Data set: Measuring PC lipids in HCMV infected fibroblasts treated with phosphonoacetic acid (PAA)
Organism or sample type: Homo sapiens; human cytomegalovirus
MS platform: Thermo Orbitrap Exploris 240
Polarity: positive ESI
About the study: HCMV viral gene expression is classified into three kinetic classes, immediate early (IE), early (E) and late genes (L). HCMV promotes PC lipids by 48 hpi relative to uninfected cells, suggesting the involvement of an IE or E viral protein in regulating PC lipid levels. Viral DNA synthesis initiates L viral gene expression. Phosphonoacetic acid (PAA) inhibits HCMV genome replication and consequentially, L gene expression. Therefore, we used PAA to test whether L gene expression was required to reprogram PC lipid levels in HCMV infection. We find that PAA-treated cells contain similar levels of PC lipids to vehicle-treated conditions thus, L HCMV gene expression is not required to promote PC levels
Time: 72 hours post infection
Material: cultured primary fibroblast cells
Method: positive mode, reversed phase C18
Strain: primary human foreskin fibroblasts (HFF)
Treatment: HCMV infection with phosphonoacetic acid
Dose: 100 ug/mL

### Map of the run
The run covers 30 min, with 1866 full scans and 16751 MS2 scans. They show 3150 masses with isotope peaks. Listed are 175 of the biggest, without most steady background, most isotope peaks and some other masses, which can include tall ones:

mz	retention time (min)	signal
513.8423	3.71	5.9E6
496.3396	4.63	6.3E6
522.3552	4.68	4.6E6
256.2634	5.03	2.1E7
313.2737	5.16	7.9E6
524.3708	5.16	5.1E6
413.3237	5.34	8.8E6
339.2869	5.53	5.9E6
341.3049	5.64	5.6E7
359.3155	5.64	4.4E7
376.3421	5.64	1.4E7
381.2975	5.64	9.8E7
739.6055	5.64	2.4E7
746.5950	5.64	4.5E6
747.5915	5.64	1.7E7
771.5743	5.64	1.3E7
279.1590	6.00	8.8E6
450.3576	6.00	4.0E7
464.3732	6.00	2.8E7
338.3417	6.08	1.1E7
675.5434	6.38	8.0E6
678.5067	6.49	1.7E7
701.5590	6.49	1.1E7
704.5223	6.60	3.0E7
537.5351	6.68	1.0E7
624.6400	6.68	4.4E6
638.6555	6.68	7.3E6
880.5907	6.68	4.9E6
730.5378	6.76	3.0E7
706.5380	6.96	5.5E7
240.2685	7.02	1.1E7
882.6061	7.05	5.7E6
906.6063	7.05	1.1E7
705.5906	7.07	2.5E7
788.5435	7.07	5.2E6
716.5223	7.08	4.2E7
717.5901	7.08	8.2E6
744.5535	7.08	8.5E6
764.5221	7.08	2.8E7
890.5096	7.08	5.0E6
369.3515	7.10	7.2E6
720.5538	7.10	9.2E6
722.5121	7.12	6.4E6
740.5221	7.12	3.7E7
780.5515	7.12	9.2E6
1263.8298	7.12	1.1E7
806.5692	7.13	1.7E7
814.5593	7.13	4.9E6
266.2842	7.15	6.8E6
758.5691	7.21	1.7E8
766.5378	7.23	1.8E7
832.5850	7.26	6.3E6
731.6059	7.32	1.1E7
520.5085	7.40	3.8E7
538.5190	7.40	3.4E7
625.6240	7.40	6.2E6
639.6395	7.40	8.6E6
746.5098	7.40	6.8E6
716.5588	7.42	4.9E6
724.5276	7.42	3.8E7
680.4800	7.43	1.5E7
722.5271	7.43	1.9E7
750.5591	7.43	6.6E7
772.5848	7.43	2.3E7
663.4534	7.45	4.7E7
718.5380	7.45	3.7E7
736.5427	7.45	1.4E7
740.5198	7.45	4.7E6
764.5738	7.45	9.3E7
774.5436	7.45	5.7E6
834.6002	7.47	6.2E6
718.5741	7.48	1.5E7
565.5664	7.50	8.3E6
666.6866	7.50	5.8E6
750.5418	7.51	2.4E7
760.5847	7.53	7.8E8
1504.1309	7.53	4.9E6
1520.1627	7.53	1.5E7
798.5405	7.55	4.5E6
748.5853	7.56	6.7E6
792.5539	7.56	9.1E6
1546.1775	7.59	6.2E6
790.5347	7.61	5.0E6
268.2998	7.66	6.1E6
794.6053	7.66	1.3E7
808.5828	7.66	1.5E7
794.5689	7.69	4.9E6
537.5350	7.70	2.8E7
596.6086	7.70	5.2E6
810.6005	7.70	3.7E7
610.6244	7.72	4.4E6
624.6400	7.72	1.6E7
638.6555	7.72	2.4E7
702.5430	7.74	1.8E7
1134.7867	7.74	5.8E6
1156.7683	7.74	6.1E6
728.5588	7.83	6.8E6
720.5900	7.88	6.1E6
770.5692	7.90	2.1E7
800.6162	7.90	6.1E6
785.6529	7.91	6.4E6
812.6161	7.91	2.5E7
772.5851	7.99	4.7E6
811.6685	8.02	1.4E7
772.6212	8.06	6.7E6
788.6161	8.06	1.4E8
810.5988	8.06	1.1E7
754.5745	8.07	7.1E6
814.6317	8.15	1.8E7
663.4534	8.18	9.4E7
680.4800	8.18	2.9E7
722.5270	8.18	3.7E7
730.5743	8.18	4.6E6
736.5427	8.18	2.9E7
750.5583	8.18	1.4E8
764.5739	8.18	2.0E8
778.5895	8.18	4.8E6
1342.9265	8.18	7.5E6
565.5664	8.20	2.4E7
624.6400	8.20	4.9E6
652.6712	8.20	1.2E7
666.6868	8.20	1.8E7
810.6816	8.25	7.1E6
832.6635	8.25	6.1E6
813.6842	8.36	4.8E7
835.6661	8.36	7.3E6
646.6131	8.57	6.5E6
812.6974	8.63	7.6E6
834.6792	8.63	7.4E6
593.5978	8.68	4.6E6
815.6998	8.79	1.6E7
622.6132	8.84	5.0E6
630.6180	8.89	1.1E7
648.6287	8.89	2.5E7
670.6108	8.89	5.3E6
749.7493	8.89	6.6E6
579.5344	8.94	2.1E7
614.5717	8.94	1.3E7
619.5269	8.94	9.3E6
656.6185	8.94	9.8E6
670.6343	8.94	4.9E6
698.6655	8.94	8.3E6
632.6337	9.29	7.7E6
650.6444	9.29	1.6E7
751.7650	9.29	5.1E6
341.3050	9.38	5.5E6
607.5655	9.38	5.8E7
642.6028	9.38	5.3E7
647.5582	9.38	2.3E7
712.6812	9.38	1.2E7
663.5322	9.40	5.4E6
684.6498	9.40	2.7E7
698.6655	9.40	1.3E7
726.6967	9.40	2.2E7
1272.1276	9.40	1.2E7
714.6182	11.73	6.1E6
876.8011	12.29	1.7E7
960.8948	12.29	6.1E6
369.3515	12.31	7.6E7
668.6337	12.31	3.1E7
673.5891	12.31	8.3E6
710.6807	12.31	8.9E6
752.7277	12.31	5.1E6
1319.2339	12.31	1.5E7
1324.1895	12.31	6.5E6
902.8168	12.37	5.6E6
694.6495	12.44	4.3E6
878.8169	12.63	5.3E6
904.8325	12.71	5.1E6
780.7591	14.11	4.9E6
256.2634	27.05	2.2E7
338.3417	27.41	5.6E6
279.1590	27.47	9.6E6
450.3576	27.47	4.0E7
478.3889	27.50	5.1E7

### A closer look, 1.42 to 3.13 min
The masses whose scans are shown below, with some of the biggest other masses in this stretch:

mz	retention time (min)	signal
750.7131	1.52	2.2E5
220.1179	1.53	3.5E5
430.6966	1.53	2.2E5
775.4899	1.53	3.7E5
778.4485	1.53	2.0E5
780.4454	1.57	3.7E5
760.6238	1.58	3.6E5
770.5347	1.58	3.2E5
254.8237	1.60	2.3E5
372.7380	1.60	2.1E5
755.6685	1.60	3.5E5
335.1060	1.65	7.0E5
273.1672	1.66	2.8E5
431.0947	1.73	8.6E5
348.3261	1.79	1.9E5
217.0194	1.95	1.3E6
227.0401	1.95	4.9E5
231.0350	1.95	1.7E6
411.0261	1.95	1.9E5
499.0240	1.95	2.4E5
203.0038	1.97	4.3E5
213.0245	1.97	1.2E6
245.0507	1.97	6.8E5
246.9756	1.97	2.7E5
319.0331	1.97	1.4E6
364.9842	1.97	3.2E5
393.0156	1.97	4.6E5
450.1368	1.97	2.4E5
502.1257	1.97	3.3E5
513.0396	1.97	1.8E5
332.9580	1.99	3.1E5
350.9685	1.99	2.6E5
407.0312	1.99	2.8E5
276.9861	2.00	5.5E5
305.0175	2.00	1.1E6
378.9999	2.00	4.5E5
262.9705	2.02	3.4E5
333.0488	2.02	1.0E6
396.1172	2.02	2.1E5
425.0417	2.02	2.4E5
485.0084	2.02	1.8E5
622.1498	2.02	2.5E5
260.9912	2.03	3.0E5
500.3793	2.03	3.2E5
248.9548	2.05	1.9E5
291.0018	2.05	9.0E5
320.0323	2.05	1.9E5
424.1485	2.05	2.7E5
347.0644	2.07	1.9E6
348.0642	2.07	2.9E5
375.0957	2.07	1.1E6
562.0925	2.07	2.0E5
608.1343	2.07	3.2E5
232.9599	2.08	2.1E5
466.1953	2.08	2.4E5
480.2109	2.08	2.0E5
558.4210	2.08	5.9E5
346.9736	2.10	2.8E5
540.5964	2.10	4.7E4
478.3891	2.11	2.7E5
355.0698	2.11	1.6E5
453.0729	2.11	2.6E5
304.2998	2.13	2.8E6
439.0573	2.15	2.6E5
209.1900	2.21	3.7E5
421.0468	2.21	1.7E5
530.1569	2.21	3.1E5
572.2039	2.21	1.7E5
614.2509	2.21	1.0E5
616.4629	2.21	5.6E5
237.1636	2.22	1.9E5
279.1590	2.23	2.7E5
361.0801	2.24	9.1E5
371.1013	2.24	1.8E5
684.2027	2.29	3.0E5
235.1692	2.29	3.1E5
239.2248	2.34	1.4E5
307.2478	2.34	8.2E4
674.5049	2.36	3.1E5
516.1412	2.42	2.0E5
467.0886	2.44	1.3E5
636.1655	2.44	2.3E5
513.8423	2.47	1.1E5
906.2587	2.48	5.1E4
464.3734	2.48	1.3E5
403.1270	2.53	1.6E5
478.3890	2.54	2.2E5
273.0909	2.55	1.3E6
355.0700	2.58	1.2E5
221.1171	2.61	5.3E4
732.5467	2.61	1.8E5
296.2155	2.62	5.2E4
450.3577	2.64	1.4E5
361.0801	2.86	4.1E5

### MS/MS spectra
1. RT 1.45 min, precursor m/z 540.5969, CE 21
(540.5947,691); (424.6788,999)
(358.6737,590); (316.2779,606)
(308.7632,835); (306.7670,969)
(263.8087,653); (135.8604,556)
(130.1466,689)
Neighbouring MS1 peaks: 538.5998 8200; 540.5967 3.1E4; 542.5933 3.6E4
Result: Reads as inorganic or metal-containing ion.

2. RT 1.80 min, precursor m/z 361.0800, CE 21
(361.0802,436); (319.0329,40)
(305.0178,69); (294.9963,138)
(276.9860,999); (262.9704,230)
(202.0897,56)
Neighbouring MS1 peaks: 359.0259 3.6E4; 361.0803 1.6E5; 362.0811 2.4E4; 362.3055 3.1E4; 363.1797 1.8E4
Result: Reads as metal adduct ion.

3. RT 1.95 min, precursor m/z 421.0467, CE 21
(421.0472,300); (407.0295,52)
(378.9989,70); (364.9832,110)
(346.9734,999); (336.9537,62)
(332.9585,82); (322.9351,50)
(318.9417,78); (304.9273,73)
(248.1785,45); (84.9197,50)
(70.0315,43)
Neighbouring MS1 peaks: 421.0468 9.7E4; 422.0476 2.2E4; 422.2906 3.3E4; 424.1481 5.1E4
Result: Reads as inorganic or metal-containing ion.

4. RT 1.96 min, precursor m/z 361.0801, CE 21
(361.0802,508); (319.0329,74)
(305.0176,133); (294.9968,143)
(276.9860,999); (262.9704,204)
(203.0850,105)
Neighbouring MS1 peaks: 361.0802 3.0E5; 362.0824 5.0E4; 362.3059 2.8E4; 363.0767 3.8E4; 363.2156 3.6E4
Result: Precursor loses C4H8 to 305.0176. Candidate ion formulas, none certain: C19H22BrO2+, score 0.92. If C19H22BrO2+: fragment formulas: 319.0329 C16H16BrO2+, 305.0176 C15H14BrO2+, 276.9860 C13H10BrO2+, 262.9704 C12H8BrO2+, 203.0850 C16H11+. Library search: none.

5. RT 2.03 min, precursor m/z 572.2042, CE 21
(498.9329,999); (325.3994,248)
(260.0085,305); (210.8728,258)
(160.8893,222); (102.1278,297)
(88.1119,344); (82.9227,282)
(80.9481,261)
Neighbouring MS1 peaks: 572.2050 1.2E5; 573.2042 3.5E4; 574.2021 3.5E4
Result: No formula scored well. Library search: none.

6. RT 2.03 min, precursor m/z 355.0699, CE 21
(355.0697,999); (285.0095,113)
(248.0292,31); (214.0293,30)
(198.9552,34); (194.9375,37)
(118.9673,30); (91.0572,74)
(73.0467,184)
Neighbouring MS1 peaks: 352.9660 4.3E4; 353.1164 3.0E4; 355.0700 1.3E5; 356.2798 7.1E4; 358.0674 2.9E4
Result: Reads as siloxane background ion.

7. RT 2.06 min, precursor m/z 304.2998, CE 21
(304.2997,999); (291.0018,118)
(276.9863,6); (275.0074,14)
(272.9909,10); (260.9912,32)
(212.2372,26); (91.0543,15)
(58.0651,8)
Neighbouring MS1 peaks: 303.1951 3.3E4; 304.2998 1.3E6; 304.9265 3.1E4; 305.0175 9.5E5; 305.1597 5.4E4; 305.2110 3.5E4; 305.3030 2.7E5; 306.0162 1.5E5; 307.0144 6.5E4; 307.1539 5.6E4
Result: Tentative composition C21H38N+.

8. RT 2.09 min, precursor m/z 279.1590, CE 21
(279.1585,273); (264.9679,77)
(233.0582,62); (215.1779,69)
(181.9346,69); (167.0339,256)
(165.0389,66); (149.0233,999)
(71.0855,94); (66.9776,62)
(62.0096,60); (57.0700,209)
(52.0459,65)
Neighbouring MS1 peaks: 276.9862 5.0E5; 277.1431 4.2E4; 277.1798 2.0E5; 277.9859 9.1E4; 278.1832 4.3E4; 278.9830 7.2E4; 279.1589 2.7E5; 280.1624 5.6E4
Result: Tentatively MEHP, CCCCC(CC)COC(=O)c1ccccc1C(=O)O (C16H22O4, [M+H]+). Likely class: Benzene and substituted derivatives.
Candidates for C16H22O4 [M+H]+, with the chance of each: 0.65 MEHP, CCCCC(CC)COC(=O)c1ccccc1C(=O)O | 0.04 Octyl hydrogen phthalate, CCCCCCCCOC(=O)c1ccccc1C(=O)O | 0.31 other
Fragment ions: 57.0700 C4H9+ | 71.0855 C5H11+ | 149.0233 C8H5O3+ | 167.0339 C8H7O4+ | 279.1585 precursor

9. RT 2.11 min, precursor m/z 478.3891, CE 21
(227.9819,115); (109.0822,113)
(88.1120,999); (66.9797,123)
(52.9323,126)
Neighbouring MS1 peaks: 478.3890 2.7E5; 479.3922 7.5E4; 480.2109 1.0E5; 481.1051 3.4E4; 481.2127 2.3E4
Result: Tentative composition C29H52NO4+. Likely class: Steroids and steroid derivatives.
Fragment ions: 88.1120 C5H14N+

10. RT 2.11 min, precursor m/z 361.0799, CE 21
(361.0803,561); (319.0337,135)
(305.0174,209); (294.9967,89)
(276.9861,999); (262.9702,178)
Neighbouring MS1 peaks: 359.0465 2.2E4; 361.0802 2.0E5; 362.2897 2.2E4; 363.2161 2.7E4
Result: Reads as metal adduct ion.

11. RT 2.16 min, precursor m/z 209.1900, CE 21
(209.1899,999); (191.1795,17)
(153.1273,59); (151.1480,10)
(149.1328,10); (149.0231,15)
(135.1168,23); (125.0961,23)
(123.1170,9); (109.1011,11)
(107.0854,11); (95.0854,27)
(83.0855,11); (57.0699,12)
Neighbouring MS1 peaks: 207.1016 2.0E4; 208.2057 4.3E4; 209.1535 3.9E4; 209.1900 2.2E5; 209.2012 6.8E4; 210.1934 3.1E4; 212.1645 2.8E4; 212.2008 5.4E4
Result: Ion formula C14H25O+; adduct and structure open.
Fragment ions: 57.0699 C4H9+ | 83.0855 C6H11+ | 95.0854 C7H11+ | 107.0854 C8H11+ | 109.1011 C8H13+ | 123.1170 C9H15+ loss of C5H10O | 125.0961 C8H13O+ loss of C6H12 | 135.1168 C10H15+ loss of C4H10O | 149.1328 C11H17+ loss of C3H8O | 151.1480 C11H19+ loss of C3H6O | 153.1273 C10H17O+ loss of C4H8 | 191.1795 C14H23+ loss of H2O | 209.1899 precursor

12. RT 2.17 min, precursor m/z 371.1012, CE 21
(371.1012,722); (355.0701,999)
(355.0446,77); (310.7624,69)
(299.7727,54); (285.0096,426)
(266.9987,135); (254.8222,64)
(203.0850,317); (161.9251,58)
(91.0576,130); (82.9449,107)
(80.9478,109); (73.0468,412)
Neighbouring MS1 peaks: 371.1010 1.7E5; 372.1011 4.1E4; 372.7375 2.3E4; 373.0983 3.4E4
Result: Reads as siloxane background ion.

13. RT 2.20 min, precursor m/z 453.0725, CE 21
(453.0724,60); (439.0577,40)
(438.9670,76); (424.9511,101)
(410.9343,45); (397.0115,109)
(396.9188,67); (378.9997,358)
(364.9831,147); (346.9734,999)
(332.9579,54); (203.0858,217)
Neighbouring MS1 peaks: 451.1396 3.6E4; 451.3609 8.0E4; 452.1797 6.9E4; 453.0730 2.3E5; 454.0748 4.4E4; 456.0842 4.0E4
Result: Reads as inorganic or metal-containing ion.

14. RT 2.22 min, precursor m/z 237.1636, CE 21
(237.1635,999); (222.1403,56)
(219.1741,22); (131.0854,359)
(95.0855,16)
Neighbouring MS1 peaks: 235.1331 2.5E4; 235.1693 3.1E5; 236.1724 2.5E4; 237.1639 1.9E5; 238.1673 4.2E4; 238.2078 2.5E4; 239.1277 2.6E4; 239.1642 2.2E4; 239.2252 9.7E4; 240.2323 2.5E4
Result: Ion formula C18H21+; adduct and structure open.
Fragment ions: 95.0855 C7H11+ | 131.0854 C10H11+ | 222.1403 C17H18+• | 237.1635 precursor

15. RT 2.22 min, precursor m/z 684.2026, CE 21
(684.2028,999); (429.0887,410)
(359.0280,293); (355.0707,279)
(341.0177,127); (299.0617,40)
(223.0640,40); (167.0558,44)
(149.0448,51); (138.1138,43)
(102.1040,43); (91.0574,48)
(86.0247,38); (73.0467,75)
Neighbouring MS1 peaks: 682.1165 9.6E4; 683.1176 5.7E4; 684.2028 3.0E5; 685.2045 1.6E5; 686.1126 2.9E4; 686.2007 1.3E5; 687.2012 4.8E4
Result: Reads as siloxane background ion.

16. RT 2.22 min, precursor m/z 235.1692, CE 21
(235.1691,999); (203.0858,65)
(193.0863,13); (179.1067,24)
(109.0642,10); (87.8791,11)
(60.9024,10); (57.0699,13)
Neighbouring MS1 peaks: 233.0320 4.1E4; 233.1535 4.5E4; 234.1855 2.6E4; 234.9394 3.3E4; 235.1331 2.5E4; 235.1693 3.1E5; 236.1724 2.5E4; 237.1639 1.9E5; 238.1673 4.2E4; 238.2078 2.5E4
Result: Tentative composition C15H23O2+.

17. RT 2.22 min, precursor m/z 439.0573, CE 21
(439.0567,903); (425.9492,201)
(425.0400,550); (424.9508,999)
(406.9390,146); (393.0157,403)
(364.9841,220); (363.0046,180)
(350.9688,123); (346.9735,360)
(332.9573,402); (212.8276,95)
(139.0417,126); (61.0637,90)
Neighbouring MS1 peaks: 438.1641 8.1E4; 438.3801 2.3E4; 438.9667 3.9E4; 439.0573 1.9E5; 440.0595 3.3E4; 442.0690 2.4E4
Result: Reads as inorganic or metal-containing ion.

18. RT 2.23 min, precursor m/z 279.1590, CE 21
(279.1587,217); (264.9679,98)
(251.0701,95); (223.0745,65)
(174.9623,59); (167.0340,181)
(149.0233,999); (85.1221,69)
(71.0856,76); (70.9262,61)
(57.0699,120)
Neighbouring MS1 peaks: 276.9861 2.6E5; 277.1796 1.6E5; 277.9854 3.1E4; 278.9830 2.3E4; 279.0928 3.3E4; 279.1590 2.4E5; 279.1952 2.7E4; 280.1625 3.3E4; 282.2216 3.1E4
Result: Tentatively MEHP, CCCCC(CC)COC(=O)c1ccccc1C(=O)O (C16H22O4, [M+H]+). Likely class: Benzene and substituted derivatives.
Candidates for C16H22O4 [M+H]+, with the chance of each: 0.65 MEHP, CCCCC(CC)COC(=O)c1ccccc1C(=O)O | 0.04 Octyl hydrogen phthalate, CCCCCCCCOC(=O)c1ccccc1C(=O)O | 0.31 other
Fragment ions: 57.0699 C4H9+ | 71.0856 C5H11+ | 149.0233 C8H5O3+ | 167.0340 C8H7O4+ | 279.1587 precursor

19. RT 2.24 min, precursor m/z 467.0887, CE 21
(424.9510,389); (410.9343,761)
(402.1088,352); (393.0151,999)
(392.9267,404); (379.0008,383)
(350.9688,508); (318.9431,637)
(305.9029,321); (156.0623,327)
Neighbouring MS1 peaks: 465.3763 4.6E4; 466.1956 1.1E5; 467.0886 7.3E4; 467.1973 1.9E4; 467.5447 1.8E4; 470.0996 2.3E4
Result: Reads as inorganic or metal-containing ion.

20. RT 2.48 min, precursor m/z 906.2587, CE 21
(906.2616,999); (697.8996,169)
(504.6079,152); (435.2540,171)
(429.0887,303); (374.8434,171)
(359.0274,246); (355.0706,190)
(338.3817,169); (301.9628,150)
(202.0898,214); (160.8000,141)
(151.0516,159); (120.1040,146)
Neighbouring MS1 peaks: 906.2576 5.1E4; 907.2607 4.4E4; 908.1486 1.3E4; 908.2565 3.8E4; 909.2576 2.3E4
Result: Reads as siloxane background ion. A better scan would help confirm this.

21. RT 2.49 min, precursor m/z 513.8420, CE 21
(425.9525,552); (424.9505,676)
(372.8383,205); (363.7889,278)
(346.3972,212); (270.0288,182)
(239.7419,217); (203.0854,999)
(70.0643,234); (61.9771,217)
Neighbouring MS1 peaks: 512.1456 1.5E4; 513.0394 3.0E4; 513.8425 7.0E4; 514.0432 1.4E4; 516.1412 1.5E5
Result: Reads as inorganic or metal-containing ion. A better scan would help confirm this.

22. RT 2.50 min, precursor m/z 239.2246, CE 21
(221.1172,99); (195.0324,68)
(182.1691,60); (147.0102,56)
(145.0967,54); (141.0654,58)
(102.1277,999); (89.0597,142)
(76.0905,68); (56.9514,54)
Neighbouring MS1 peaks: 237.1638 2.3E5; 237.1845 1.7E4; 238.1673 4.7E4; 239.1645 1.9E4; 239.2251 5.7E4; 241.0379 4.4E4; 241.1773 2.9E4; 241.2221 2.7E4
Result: No formula scored well. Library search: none.

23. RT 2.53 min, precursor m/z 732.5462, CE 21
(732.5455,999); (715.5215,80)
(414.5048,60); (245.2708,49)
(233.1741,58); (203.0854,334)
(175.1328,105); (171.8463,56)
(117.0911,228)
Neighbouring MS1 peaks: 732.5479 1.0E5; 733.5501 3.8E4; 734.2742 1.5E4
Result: Likely PPG (12), CC(O)COC(C)COC(C)COC(C)COC(C)COC(C)COC(C)COC(C)COC(C)COC(C)COC(C)COC(C)CO (C36H74O13, [M+NH4]+). A better scan would help confirm this.
Candidates for C36H74O13 [M+NH4]+, with the chance of each: 0.83 PPG (12), CC(O)COC(C)COC(C)COC(C)COC(C)COC(C)COC(C)COC(C)COC(C)COC(C)COC(C)COC(C)CO | 0.17 other
Fragment ions: 117.0911 C6H13O2+ | 175.1328 C9H19O3+ | 203.0854 C16H11+ | 233.1741 C12H25O4+ | 715.5215 C36H75O13+ loss of NH3 | 732.5455 precursor

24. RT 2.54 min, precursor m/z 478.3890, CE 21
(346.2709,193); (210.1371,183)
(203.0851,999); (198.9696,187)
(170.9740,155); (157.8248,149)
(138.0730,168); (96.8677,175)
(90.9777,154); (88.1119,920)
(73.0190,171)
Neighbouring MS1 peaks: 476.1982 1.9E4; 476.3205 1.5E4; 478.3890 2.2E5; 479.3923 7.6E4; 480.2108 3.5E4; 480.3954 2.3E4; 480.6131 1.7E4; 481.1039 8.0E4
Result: Tentative composition C29H52NO4+.

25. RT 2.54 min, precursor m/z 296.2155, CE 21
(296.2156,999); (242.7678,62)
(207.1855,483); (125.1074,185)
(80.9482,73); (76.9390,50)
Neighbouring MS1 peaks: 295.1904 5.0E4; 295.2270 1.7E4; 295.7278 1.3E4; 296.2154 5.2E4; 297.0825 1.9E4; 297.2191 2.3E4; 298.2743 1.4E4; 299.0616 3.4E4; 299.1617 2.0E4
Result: No formula scored well. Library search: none.

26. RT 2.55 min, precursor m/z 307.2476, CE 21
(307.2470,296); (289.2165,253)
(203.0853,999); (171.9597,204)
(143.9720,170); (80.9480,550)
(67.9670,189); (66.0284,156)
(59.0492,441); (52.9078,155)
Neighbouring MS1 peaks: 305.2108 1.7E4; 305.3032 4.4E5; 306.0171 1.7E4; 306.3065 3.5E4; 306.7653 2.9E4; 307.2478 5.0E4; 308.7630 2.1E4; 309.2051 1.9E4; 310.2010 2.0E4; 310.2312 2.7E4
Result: Ion formula C16H35O5+; adduct and structure open. A better scan would help confirm this. Much of the strong signal is not assigned to this ion.

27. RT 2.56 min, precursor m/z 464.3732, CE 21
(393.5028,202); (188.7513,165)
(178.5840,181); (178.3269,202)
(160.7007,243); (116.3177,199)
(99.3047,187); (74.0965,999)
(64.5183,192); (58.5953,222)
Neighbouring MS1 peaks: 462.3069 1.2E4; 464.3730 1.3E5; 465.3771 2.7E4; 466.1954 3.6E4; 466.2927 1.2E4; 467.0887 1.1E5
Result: Tentative composition C28H50NO4+. A better scan would help confirm this. Much of the strong signal is not assigned to this ion.

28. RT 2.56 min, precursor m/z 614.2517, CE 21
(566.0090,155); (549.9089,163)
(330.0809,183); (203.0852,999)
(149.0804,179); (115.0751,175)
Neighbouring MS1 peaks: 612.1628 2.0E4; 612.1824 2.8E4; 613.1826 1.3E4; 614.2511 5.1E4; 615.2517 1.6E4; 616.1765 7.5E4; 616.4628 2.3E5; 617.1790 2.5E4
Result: Candidate ion formulas, none certain: C32H41NO9P+, score 0.22. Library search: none.

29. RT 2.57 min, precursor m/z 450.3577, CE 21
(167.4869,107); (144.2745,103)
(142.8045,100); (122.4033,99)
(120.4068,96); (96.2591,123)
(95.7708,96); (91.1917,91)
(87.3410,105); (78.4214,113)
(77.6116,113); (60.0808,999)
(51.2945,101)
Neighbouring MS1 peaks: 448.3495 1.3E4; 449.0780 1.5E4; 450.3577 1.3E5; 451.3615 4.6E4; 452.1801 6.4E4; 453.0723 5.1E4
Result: Tentative composition C27H48NO4+. A better scan would help confirm this.
Fragment ions: 60.0808 C3H10N+

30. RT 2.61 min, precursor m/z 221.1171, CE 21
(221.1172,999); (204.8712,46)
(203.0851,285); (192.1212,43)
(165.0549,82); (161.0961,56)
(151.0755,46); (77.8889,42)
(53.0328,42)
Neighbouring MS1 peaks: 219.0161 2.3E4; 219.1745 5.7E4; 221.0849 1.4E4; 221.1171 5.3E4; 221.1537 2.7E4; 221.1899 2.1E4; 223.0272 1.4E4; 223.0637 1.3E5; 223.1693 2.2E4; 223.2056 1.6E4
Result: Ion formula C13H17O3+; adduct and structure open. A better scan would help confirm this. The spectrum may be mixed.

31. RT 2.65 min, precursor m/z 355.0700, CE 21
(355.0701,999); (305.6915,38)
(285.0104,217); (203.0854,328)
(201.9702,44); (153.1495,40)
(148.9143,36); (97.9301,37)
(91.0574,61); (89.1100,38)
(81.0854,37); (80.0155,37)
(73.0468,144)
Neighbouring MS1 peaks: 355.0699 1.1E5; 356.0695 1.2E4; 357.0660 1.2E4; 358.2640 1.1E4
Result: Reads as siloxane background ion.

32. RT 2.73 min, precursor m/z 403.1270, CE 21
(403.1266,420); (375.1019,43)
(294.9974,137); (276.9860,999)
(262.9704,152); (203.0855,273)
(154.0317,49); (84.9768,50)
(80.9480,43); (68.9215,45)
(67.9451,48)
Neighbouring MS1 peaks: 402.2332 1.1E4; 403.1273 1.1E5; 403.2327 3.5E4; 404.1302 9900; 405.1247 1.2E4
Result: Candidate ion formulas, none certain: C16H24N2O8P+, score 0.09. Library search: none.

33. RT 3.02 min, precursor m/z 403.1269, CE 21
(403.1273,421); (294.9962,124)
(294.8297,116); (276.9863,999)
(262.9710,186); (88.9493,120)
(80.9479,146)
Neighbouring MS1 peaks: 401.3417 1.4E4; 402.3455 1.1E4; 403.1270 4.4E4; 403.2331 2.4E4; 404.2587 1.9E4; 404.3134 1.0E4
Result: Reads as metal adduct ion.

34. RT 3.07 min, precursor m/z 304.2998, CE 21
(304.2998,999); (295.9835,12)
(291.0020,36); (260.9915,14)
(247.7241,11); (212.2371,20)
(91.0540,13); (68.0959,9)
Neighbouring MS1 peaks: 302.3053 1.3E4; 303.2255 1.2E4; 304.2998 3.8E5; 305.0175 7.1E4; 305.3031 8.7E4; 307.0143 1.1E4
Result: Tentative composition C21H38N+.

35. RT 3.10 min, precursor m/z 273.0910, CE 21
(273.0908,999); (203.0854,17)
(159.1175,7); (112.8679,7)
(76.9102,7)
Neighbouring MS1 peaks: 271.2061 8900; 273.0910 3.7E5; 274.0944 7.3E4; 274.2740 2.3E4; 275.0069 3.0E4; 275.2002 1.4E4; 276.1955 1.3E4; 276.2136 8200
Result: Tentative composition C19H13O2+.

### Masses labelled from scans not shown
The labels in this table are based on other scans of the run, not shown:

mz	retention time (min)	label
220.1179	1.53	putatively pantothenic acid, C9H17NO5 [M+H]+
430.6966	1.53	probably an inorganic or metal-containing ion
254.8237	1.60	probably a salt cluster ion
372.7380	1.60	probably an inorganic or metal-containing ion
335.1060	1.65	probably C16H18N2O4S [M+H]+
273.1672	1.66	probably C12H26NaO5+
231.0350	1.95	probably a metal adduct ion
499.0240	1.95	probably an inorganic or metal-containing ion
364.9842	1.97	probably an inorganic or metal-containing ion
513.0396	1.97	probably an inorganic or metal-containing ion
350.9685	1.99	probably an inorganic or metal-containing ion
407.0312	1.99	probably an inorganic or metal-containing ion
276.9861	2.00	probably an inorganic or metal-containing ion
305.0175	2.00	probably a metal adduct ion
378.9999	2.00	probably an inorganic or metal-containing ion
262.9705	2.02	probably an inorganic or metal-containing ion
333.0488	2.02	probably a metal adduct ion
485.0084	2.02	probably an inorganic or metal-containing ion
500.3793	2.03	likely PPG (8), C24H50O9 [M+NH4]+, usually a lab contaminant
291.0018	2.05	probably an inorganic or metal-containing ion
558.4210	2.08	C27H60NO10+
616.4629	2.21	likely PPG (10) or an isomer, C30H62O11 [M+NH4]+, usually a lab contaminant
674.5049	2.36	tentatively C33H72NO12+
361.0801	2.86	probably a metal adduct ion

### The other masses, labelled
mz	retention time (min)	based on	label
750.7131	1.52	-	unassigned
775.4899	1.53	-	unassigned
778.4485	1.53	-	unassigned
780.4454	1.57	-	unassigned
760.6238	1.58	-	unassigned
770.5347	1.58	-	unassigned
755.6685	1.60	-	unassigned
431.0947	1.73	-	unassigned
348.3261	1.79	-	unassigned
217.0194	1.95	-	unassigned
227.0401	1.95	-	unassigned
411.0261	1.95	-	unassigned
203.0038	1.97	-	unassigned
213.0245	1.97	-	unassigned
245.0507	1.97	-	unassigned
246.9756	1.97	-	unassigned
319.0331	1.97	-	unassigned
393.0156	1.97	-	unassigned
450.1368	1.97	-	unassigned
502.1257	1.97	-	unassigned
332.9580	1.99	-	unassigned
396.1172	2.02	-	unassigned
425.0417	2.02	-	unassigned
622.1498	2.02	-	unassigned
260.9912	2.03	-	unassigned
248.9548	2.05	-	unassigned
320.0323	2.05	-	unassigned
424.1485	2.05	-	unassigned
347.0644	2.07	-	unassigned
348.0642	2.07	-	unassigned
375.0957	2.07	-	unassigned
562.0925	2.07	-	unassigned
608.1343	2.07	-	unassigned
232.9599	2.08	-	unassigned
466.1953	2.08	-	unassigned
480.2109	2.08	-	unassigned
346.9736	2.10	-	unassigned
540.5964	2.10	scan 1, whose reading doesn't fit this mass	unassigned
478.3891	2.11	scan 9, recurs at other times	tentatively C29H52NO4+ (perhaps background, or a peak's tail)
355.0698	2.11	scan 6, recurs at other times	probably a siloxane background ion (perhaps background, or a peak's tail)
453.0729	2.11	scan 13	probably an inorganic or metal-containing ion
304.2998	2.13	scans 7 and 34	tentatively C21H38N+
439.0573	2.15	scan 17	probably an inorganic or metal-containing ion
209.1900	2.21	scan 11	C14H25O+
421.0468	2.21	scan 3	probably an inorganic or metal-containing ion
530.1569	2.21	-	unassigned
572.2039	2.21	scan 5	unassigned
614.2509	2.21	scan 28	unassigned
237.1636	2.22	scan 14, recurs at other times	C18H21+ (perhaps background, or a peak's tail)
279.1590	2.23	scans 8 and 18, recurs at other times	tentatively MEHP, C16H22O4 [M+H]+, usually a lab contaminant (perhaps background, or a peak's tail)
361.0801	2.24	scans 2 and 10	probably a metal adduct ion
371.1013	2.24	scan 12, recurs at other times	probably a siloxane background ion (perhaps background, or a peak's tail)
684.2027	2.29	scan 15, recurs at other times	probably a siloxane background ion (perhaps background, or a peak's tail)
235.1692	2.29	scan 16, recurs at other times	tentatively C15H23O2+ (perhaps background, or a peak's tail)
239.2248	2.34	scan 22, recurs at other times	unassigned (perhaps background, or a peak's tail)
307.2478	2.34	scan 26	probably C16H35O5+ (the spectrum may be mixed)
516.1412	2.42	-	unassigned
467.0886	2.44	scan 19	probably an inorganic or metal-containing ion
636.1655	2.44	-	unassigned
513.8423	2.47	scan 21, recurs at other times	probably an inorganic or metal-containing ion (perhaps background, or a peak's tail)
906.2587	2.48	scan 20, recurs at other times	probably a siloxane background ion (perhaps background, or a peak's tail)
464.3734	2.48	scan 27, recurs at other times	tentatively C28H50NO4+ (the spectrum may be mixed) (perhaps background, or a peak's tail)
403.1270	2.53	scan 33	probably a metal adduct ion
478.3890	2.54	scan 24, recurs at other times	tentatively C29H52NO4+ (perhaps background, or a peak's tail)
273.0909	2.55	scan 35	tentatively C19H13O2+
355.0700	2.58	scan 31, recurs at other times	probably a siloxane background ion (perhaps background, or a peak's tail)
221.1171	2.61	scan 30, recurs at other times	probably C13H17O3+ (the spectrum may be mixed) (perhaps background, or a peak's tail)
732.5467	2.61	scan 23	likely PPG (12), C36H74O13 [M+NH4]+, usually a lab contaminant
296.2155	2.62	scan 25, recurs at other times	unassigned (perhaps background, or a peak's tail)
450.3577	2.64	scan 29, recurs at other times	tentatively C27H48NO4+ (perhaps background, or a peak's tail)